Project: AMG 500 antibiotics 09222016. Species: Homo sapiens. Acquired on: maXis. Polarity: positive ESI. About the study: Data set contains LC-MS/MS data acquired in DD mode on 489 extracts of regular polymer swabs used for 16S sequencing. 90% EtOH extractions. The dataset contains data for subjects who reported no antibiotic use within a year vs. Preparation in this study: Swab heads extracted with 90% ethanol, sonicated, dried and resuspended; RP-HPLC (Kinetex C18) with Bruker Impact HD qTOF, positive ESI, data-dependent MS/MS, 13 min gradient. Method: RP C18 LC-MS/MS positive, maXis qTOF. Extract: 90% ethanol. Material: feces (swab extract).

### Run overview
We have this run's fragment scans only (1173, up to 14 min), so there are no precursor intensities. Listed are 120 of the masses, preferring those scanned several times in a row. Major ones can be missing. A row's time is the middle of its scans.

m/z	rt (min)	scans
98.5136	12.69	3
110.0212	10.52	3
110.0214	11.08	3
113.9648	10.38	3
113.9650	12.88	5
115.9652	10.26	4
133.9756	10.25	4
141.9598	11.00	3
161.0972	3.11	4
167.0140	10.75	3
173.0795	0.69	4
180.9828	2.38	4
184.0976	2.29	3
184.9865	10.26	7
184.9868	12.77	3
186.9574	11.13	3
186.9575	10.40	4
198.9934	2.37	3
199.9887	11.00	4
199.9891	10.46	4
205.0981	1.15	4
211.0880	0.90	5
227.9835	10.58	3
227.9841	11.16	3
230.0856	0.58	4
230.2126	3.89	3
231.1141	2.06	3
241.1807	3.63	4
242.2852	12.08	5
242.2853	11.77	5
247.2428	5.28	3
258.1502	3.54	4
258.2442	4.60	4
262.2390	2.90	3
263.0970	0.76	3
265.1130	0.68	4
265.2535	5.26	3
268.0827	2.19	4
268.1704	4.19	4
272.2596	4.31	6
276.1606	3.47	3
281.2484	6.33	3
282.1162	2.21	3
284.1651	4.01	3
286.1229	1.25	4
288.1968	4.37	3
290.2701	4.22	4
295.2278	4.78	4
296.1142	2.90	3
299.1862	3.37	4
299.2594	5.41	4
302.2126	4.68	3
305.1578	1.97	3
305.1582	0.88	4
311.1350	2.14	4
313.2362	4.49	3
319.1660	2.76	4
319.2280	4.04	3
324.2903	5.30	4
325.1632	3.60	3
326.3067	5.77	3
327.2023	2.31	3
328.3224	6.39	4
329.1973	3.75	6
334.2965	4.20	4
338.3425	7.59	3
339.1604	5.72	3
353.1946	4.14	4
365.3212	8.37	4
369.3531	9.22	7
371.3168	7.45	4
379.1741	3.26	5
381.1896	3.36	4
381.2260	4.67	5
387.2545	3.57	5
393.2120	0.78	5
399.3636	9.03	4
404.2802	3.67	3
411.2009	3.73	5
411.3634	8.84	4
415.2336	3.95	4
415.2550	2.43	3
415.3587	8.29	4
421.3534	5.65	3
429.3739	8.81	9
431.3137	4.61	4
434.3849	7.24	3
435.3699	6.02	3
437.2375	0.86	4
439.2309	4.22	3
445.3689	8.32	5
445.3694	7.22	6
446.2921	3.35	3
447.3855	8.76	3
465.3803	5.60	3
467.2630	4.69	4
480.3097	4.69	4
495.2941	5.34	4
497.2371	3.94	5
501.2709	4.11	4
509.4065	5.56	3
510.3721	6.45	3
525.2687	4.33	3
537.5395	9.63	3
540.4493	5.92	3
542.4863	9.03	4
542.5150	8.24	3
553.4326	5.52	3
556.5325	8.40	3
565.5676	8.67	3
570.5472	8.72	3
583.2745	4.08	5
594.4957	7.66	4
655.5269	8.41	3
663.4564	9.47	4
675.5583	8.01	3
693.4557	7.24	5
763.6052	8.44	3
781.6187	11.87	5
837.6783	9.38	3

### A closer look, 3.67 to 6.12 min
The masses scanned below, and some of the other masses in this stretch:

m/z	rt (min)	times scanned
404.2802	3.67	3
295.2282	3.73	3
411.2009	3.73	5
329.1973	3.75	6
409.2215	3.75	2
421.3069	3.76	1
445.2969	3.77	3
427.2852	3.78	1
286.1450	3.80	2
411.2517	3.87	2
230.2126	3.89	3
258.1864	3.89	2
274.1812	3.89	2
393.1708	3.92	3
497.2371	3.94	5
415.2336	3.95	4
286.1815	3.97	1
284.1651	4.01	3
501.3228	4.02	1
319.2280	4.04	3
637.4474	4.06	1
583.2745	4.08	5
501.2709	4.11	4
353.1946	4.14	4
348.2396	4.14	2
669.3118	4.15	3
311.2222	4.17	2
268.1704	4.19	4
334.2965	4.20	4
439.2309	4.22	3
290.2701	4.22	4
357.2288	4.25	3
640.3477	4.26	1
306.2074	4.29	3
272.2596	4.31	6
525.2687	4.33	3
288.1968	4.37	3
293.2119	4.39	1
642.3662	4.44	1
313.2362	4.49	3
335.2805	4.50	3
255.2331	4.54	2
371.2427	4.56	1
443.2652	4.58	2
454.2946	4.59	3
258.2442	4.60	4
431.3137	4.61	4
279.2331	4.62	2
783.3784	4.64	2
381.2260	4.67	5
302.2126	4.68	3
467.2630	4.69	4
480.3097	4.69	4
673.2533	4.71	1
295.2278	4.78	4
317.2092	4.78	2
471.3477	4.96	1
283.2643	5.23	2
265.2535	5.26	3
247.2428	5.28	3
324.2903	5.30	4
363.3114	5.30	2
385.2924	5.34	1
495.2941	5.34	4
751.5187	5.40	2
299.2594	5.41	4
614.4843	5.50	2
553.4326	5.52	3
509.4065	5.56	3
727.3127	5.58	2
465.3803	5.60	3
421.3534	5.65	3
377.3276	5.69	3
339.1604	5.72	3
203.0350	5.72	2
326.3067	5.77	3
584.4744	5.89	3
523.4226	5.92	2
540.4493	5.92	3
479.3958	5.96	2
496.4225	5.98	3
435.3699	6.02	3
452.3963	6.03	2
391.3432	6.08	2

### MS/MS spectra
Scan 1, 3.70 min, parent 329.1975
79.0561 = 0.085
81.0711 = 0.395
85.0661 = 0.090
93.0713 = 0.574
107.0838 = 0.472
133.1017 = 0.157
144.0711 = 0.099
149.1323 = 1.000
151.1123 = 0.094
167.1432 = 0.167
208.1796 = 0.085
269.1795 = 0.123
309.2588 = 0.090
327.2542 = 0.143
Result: The ion is C17H29O6+. A better scan would help confirm this.

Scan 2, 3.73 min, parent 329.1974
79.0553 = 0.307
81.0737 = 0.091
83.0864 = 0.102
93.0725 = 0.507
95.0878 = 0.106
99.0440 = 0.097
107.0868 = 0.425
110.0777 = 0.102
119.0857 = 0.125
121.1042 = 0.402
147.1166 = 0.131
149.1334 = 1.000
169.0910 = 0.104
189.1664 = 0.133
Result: Tentative composition C17H29O6+. (p = 0.55).
Assigned peaks: 79.0553 = C6H7+; 83.0864 = C6H11+; 99.0440 = C5H7O2+; 107.0868 = C8H11+; 119.0857 = C9H11+; 149.1334 = C11H17+

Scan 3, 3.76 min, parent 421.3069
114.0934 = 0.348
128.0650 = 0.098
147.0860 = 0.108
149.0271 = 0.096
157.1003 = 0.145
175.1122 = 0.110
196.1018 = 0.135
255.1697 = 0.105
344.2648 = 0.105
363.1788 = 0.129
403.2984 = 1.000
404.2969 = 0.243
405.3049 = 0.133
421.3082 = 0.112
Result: The ion is C24H41N2O4+.

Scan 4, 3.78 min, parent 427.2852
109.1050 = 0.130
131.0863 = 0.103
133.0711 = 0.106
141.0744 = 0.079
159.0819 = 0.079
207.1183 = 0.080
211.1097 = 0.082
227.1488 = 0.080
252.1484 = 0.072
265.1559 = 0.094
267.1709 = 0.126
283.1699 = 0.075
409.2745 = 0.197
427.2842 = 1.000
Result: By mass alone: 131.0863 C10H11+.

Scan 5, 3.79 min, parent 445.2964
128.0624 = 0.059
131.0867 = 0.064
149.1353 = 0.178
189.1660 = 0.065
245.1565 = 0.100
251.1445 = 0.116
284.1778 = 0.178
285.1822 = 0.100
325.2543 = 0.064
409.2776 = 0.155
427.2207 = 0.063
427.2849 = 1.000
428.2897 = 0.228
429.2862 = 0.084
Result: Likely formula C27H40O5 ([M+H]+, ion C27H41O5+).

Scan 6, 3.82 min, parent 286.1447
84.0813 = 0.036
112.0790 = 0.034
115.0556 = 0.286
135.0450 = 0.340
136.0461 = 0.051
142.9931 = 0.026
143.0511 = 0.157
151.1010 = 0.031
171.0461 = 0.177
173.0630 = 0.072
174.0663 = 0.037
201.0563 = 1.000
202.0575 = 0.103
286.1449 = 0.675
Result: The ion is C17H20NO3+. (p = 1.00). Class: Benzodioxoles.
Assigned peaks: 115.0556 = C9H7+; 135.0450 = C8H7O2+; 143.0511 = C10H7O+; 171.0461 = C11H7O2+; 201.0563 = C12H9O3+ (loss of C5H11N); 286.1449 = precursor

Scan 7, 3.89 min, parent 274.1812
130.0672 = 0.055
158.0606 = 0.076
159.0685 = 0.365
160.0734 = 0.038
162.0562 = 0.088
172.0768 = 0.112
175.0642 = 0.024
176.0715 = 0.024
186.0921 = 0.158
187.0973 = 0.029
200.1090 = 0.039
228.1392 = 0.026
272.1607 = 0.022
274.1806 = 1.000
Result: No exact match. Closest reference: a known compound, CCCCCC=CCc1c(C)c(O)c2ccccc2[n+]1[O-] ([M+H]+ 286.1802), shifted by -12.0000 (-C). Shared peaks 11, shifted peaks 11. So [M+H]+ of C17H23NO2. The formula is firmer than the structure.
Assigned peaks: 158.0606 = C10H8NO+; 159.0685 = C10H9NO+•; 162.0562 = C9H8NO2+; 172.0768 = C11H10NO+; 176.0715 = C10H10NO2+ (loss of C7H14); 186.0921 = C12H12NO+ (loss of C5H12O); 200.1090 = C13H14NO+ (loss of C4H10O); 228.1392 = C15H18NO+ (loss of C2H6O); 274.1806 = precursor

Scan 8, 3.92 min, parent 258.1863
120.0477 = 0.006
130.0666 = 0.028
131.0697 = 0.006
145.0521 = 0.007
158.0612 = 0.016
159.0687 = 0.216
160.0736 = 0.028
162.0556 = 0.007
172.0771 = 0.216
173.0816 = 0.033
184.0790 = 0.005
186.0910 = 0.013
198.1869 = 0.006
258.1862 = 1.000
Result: Tentatively 2-n-octyl-4-hydroxyquinoline, CCCCCCCCc1cc(=O)c2ccccc2[nH]1 (C17H23NO, [M+H]+). (p = 0.62). Class: Quinolines and derivatives.
Assigned peaks: 130.0666 = C9H8N+; 158.0612 = C10H8NO+; 159.0687 = C10H9NO+•; 172.0771 = C11H10NO+ (loss of C6H14); 258.1862 = precursor
Possible structures for C17H23NO [M+H]+ (probability): 2-n-octyl-4-hydroxyquinoline, CCCCCCCCc1cc(=O)c2ccccc2[nH]1 (0.62); 2-(6-methylheptyl)-1H-quinolin-4-one, CC(C)CCCCCc1cc(=O)c2ccccc2[nH]1 (0.05); 2-(4-methylheptyl)-1H-quinolin-4-one, CCCC(C)CCCc1cc(=O)c2ccccc2[nH]1 (0.04); none of these (0.29)

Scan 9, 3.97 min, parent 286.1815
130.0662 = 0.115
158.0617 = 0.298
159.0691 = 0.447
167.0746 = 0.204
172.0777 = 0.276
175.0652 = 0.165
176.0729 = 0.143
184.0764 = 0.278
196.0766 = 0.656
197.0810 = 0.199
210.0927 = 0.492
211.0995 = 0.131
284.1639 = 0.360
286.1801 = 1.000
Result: Candidate ion formulas, none certain: C18H24NO2+ 0.74. The first would be C18H23NO2 as [M+H]+. Under C18H24NO2+: peaks explained: 184.0764 C12H10NO+, 172.0777 C11H10NO+, 158.0617 C10H8NO+, 130.0662 C9H8N+.

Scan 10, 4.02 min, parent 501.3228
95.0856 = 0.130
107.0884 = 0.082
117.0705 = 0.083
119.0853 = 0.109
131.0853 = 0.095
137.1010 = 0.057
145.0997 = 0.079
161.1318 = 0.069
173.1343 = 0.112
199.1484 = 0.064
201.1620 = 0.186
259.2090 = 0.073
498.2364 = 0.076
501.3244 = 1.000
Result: Tentative composition C30H45O6+.

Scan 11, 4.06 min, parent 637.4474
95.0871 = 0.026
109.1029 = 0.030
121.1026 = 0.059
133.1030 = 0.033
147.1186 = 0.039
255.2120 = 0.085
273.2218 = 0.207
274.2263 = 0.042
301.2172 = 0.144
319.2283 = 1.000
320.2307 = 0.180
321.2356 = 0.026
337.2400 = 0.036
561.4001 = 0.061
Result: The ion is C40H61O6+. (p = 1.00).
Assigned peaks: 121.1026 = C9H13+; 255.2120 = C19H27+; 301.2172 = C20H29O2+; 319.2283 = C20H31O3+

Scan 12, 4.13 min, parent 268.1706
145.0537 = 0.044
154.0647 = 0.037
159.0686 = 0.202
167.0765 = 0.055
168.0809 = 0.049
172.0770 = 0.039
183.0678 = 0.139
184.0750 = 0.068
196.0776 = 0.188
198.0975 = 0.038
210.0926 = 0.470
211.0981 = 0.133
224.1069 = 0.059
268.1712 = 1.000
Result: Candidate ion formulas, none certain: C18H22NO+ 0.91. The first would be C18H21NO as [M+H]+. Under C18H22NO+: peaks explained: 210.0926 C14H12NO+, 196.0776 C13H10NO+, 172.0770 C11H10NO+.

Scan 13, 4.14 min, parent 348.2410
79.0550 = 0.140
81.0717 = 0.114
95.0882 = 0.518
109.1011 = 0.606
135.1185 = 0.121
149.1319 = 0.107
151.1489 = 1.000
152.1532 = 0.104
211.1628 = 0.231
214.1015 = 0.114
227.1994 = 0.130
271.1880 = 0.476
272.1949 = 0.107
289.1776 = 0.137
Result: By mass alone: 151.1489 C11H19+, 79.0550 C6H7+.

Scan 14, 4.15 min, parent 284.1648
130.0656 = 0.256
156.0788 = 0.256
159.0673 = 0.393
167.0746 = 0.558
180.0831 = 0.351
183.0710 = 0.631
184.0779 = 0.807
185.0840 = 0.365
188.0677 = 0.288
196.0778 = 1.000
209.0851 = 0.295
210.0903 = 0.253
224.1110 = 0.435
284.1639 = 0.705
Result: By mass alone: 130.0656 C9H8N+.

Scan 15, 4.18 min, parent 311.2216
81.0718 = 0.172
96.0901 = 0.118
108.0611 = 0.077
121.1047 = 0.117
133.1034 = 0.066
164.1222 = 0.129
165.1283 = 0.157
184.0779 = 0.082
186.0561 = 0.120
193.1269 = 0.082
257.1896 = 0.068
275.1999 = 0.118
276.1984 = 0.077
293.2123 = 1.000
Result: Likely formula C18H30O4 ([M+H]+, ion C18H31O4+). A better scan would help confirm this. (p = 0.74).
Assigned peaks: 165.1283 = C11H17O+; 293.2123 = C18H29O3+ (loss of H2O)

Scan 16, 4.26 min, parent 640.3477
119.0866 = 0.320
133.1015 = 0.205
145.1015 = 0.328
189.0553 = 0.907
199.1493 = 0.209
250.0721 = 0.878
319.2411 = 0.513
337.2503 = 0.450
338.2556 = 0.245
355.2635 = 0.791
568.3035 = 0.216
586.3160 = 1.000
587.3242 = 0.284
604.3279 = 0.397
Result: Mass differences fit 2 H2O to 604.3279. By mass alone: 133.1015 C10H13+, 119.0866 C9H11+.

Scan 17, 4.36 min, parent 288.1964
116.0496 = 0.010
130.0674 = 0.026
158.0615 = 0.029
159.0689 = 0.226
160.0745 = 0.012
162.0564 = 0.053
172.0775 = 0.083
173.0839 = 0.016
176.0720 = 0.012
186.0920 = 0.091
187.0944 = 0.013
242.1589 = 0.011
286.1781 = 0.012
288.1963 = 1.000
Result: The ion is C18H26NO2+. (p = 1.00). Class: Quinolines and derivatives.
Assigned peaks: 116.0496 = C8H6N+; 158.0615 = C10H8NO+; 159.0689 = C10H9NO+•; 162.0564 = C9H8NO2+; 172.0775 = C11H10NO+; 176.0720 = C10H10NO2+; 186.0920 = C12H12NO+; 288.1963 = precursor

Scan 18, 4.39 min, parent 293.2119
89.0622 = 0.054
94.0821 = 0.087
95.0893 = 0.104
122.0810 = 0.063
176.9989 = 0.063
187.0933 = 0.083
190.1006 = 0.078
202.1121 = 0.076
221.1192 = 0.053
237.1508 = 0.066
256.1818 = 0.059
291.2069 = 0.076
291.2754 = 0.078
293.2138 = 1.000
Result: The ion is C18H29O3+. A better scan would help confirm this.

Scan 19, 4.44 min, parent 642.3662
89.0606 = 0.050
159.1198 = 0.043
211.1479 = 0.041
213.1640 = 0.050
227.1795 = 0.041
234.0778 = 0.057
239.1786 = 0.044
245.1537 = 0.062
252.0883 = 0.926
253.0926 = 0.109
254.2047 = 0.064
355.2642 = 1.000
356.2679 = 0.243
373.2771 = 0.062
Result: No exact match. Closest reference: a known compound, CC(=O)OCC(NC1CCC2(C)C(C1)CC(O)C1C2CC(O)C2(C)C(C(C)CCC(=O)O)CCC12)C(=O)O ([M+H]+ 538.3374), shifted by +104.0262 (+C7H4O). (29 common, 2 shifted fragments) Ion C36H52NO9+, neutral C36H51NO9. The formula is firmer than the structure.
Assigned peaks: 234.0778 = C12H12NO4+; 252.0883 = C12H14NO5+; 355.2642 = C24H35O2+

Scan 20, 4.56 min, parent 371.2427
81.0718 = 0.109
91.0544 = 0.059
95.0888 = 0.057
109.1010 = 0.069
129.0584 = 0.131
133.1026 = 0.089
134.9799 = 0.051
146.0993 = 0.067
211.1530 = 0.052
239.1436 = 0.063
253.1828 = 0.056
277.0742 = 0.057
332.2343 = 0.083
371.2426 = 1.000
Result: By mass alone: 133.1026 C10H13+, 91.0544 C7H7+.

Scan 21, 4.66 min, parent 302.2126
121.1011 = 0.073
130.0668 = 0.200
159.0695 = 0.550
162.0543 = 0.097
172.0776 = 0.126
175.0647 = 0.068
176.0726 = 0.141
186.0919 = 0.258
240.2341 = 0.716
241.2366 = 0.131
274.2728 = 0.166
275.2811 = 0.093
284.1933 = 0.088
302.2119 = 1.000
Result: Likely formula C19H27NO2 ([M+H]+, ion C19H28NO2+). (p = 0.81). Class: Quinolines and derivatives.
Assigned peaks: 121.1011 = C9H13+; 130.0668 = C9H8N+; 159.0695 = C10H9NO+•; 172.0776 = C11H10NO+; 176.0726 = C10H10NO2+; 186.0919 = C12H12NO+; 302.2119 = precursor
Possible structures for C19H27NO2 [M+H]+ (probability): 2-(10-hydroxydecyl)-1H-quinolin-4-one, O=c1cc(CCCCCCCCCCO)[nH]c2ccccc12 (0.32); 3-decyl-4-hydroxy-1H-quinolin-2-one, CCCCCCCCCCc1c(O)c2ccccc2[nH]c1=O (0.05); CCCCCCCCCCc1cc(=O)c2ccc(O)cc2[nH]1 (in silico) (0.04); none of these (0.59)

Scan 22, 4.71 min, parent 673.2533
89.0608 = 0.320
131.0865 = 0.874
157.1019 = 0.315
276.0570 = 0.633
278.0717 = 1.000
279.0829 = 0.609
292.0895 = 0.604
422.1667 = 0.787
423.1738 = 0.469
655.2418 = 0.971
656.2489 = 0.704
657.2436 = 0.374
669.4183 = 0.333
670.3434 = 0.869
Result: By mass alone: 157.1019 C12H13+, 131.0865 C10H11+, 89.0608 C4H9O2+. Candidate ion formulas, none certain: C35H37N4O10+ 0.11.

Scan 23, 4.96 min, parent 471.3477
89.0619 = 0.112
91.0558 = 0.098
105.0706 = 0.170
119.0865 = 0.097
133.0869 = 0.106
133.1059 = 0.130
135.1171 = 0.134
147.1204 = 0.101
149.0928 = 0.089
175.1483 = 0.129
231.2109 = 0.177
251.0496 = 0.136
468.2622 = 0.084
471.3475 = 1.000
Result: Likely formula C30H46O4 ([M+H]+, ion C30H47O4+).

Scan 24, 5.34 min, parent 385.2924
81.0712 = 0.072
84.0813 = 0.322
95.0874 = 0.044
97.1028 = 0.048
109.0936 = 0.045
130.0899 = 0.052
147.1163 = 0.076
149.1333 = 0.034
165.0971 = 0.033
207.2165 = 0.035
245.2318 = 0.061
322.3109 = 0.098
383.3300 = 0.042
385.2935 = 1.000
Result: By mass alone: 149.1333 C11H17+, 84.0813 C5H10N+.

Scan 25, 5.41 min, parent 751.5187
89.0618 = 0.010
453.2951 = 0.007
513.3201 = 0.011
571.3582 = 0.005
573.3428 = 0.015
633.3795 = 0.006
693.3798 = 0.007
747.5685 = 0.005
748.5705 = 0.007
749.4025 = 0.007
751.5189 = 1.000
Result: The ion is C37H76NaO13+. This ion alone may not settle the call.

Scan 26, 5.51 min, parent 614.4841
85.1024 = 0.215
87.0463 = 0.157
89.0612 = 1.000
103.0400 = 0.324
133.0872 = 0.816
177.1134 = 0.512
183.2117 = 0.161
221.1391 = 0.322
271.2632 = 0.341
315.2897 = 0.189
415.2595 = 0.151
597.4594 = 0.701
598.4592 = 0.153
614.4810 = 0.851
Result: Mass differences fit NH3 to 597.4594. By mass alone: 133.0872 C6H13O3+, 103.0400 C4H7O3+, 85.1024 C6H13+.

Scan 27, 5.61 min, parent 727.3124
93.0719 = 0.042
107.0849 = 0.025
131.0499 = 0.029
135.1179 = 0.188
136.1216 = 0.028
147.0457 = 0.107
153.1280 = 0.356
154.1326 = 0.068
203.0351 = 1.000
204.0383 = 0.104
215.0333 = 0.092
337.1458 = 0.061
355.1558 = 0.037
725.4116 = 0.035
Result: Likely formula C42H46O11 ([M+H]+, ion C42H47O11+). (p = 0.84). Class: Coumarins and derivatives.
Assigned peaks: 135.1179 = C10H15+; 147.0457 = C9H7O2+; 153.1280 = C10H17O+; 203.0351 = C11H7O4+; 337.1458 = C21H21O4+
Possible structures for C42H46O11 [M+H]+ (probability): Paradisin A, CC(=CCOc1c2ccoc2cc2oc(=O)ccc12)CCC(OC(C)(C)C(O)CCC(C)=CCOc1c2ccoc2cc2oc(=O)ccc12)C(C)(C)O (0.50); CC(=CCOc1c2c(cc3occc13)OC1(C=C2)OC(CCC(C)=CCOc2c3ccoc3cc3oc(=O)ccc23)C(C)(C)O1)CCC(O)C(C)(C)O (0.24); CC(=CCOc1c2c(cc3ccoc13)OC1(C=C2)OC(CCC(C)=CCOc2c3ccoc3cc3oc(=O)ccc23)C(C)(C)O1)CCC(O)C(C)(C)O (0.04); none of these (0.22)

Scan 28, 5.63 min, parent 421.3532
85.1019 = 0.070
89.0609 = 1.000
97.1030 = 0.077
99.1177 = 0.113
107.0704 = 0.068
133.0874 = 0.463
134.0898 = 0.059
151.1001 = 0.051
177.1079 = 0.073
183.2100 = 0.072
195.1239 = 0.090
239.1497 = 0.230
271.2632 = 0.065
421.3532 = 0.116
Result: Likely formula C23H48O6 ([M+H]+, ion C23H49O6+). (p = 0.93). Class: Organooxygen compounds.
Assigned peaks: 85.1019 = C6H13+; 99.1177 = C7H15+; 107.0704 = C4H11O3+; 195.1239 = C8H19O5+; 239.1497 = C10H23O6+; 421.3532 = precursor
Possible structures for C23H48O6 [M+H]+ (probability): 2-[2-[2-[2-(2-tridecoxyethoxy)ethoxy]ethoxy]ethoxy]ethanol, CCCCCCCCCCCCCOCCOCCOCCOCCOCCO (0.46); CC(C)CC(C)CC(C)CC(C)COCCOCCOCCOCCOCCO (0.04); CC(C)CC(C)CCCC(C)CCOCCOCCOCCOCCOCCO (0.03); none of these (0.47)

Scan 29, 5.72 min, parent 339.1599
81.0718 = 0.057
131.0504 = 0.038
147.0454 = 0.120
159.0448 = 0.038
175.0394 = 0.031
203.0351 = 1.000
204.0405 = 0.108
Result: C21H22O4, seen as [M+H]+. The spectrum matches Bergamottin, CC(C)=CCCC(C)=CCOc1c2ccoc2cc2oc(=O)ccc12 (MSI level 2). Compound class: Prenol lipids.
Assigned peaks: 131.0504 = C9H7O+; 147.0454 = C9H7O2+; 159.0448 = C10H7O2+; 175.0394 = C10H7O3+; 203.0351 = C11H7O4+

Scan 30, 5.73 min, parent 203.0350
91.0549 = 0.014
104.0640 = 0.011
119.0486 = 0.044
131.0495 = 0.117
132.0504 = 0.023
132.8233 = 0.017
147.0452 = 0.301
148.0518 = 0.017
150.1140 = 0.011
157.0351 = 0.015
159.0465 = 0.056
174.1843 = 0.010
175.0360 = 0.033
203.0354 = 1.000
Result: Tentative composition C11H7O4+. This spectrum alone may not be enough to confirm it. (p = 0.80).
Assigned peaks: 131.0495 = C9H7O+ (loss of C2O3); 147.0452 = C9H7O2+ (loss of C2O2); 203.0354 = precursor

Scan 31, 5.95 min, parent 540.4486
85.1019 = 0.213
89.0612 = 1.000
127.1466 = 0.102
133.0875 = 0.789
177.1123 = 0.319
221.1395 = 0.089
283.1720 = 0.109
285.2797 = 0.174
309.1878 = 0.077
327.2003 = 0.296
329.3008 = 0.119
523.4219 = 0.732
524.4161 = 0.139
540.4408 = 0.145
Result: The ion is C28H62NO8+. This ion alone may not settle the call. (p = 0.92).
Assigned peaks: 85.1019 = C6H13+; 285.2797 = C18H37O2+

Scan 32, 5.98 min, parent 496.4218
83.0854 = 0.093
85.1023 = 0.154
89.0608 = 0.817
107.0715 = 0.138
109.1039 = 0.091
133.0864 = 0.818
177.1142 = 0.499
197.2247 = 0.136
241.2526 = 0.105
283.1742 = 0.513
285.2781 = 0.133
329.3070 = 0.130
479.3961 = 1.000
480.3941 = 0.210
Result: The ion is C26H58NO7+. (p = 0.97). Class: Organooxygen compounds.
Assigned peaks: 83.0854 = C6H11+; 85.1023 = C6H13+; 107.0715 = C4H11O3+; 479.3961 = C26H55O7+ (loss of NH3); 480.3941 = C25H54NO7+ (loss of CH4)

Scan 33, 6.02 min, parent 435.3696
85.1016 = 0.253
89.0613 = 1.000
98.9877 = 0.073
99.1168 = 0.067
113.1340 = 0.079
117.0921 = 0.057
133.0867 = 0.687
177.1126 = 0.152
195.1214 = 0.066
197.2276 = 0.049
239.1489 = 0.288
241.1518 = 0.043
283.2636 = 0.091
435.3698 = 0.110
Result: Likely formula C24H50O6 ([M+H]+, ion C24H51O6+). (p = 0.97). Class: Organooxygen compounds.
Assigned peaks: 85.1016 = C6H13+; 99.1168 = C7H15+; 113.1340 = C8H17+; 117.0921 = C6H13O2+; 197.2276 = C14H29+; 435.3698 = precursor
Possible structures for C24H50O6 [M+H]+ (probability): CCCCCCCCCCCCCCOCCOCCOCCOCCOCCO (0.47); none of these (0.53)

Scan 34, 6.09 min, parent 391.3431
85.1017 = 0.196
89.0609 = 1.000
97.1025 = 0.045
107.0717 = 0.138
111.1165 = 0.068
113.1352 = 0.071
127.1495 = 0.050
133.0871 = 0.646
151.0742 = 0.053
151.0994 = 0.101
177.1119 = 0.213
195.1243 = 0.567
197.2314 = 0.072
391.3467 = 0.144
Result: Likely formula C22H46O5 ([M+H]+, ion C22H47O5+). (p = 0.98). Class: Organooxygen compounds.
Assigned peaks: 85.1017 = C6H13+; 97.1025 = C7H13+; 107.0717 = C4H11O3+; 127.1495 = C9H19+; 195.1243 = C8H19O5+; 391.3467 = precursor
Possible structures for C22H46O5 [M+H]+ (probability): 2-[2-[2-(2-tetradecoxyethoxy)ethoxy]ethoxy]ethanol, CCCCCCCCCCCCCCOCCOCCOCCOCCO (0.48); none of these (0.52)

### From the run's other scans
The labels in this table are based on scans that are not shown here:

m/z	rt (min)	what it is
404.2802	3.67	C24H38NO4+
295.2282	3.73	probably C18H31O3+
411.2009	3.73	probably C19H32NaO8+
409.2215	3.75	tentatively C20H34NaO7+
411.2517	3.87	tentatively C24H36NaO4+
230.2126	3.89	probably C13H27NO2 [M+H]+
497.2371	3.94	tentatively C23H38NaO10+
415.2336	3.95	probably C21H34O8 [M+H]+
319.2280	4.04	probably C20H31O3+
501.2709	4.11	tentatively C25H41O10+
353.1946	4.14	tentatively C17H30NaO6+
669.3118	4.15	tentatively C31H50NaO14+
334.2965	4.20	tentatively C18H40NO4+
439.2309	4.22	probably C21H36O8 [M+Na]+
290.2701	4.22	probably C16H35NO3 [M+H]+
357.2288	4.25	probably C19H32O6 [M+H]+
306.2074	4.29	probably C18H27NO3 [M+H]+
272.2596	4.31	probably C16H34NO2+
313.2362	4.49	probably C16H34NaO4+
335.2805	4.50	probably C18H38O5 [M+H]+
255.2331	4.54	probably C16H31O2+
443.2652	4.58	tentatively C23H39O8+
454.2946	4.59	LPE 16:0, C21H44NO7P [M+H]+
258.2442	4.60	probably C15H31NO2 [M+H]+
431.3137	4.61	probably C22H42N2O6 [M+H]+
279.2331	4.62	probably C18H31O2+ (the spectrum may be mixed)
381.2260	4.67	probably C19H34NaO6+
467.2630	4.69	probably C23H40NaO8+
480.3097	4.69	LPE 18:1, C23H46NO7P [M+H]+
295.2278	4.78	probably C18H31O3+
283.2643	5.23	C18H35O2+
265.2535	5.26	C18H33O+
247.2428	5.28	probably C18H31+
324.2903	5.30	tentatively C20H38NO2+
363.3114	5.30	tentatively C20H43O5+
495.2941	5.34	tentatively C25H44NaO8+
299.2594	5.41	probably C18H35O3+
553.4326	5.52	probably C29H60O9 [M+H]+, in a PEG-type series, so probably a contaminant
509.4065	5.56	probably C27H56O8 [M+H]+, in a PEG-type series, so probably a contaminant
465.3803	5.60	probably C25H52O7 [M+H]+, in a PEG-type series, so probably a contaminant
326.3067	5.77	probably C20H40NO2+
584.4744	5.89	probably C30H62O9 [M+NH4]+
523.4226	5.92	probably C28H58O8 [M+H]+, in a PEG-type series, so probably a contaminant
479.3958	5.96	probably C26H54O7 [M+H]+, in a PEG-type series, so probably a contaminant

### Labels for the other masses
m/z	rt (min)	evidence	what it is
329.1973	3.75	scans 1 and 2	probably C17H29O6+
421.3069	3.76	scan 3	probably C24H41N2O4+
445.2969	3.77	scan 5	probably C27H40O5 [M+H]+
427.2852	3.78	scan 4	unlabelled
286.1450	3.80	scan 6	C17H20NO3+
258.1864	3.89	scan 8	tentatively 2-n-octyl-4-hydroxyquinoline, C17H23NO [M+H]+
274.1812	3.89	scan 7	probably C17H23NO2 [M+H]+
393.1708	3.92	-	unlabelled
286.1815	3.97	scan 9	unlabelled
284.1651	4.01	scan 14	unlabelled
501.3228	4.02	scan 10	tentatively C30H45O6+
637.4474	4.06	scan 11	C40H61O6+
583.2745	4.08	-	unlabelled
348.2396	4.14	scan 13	unlabelled
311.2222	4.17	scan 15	probably C18H30O4 [M+H]+
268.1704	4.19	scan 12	unlabelled
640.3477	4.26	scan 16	unlabelled
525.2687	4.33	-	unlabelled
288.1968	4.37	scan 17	C18H26NO2+
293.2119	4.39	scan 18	probably C18H29O3+
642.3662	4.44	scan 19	probably C36H51NO9 [M+H]+
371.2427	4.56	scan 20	unlabelled
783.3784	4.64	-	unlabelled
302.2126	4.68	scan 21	probably C19H27NO2 [M+H]+
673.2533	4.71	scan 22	unlabelled
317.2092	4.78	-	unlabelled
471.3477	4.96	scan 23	probably C30H46O4 [M+H]+
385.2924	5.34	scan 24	unlabelled
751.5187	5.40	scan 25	probably C37H76NaO13+
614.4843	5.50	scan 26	unlabelled
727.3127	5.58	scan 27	probably C42H46O11 [M+H]+
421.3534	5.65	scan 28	probably C23H48O6 [M+H]+, in a PEG-type series, so probably a contaminant
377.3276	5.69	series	probably an ethoxylated polymer, one of a series 44.026 Da apart in neutral mass
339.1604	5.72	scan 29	putatively Bergamottin, C21H22O4 [M+H]+
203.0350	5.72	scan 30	tentatively C11H7O4+
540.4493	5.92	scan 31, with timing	probably [M+NH4]+ of the molecule that gives 523.4226 (C28H58O8), in a PEG-type series, so probably a contaminant
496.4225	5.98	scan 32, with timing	probably [M+NH4]+ of the molecule that gives 479.3958 (C26H54O7), in a PEG-type series, so probably a contaminant
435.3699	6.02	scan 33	probably C24H50O6 [M+H]+, in a PEG-type series, so probably a contaminant
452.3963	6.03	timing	probably [M+NH4]+ of the molecule that gives 435.3699 (C24H50O6), in a PEG-type series, so probably a contaminant
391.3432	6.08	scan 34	probably C22H46O5 [M+H]+, in a PEG-type series, so probably a contaminant

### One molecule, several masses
- At 5.92 min, 2 masses probably come from one molecule, C28H58O8, in a PEG-type series, so probably a contaminant: 523.4226 [M+H]+ and 540.4493 [M+NH4]+.
- At 5.96 min, 2 masses probably come from one molecule, C26H54O7, in a PEG-type series, so probably a contaminant: 479.3958 [M+H]+ and 496.4225 [M+NH4]+.
- At 6.02 min, 2 masses probably come from one molecule, C24H50O6, in a PEG-type series, so probably a contaminant: 435.3699 [M+H]+ and 452.3963 [M+NH4]+.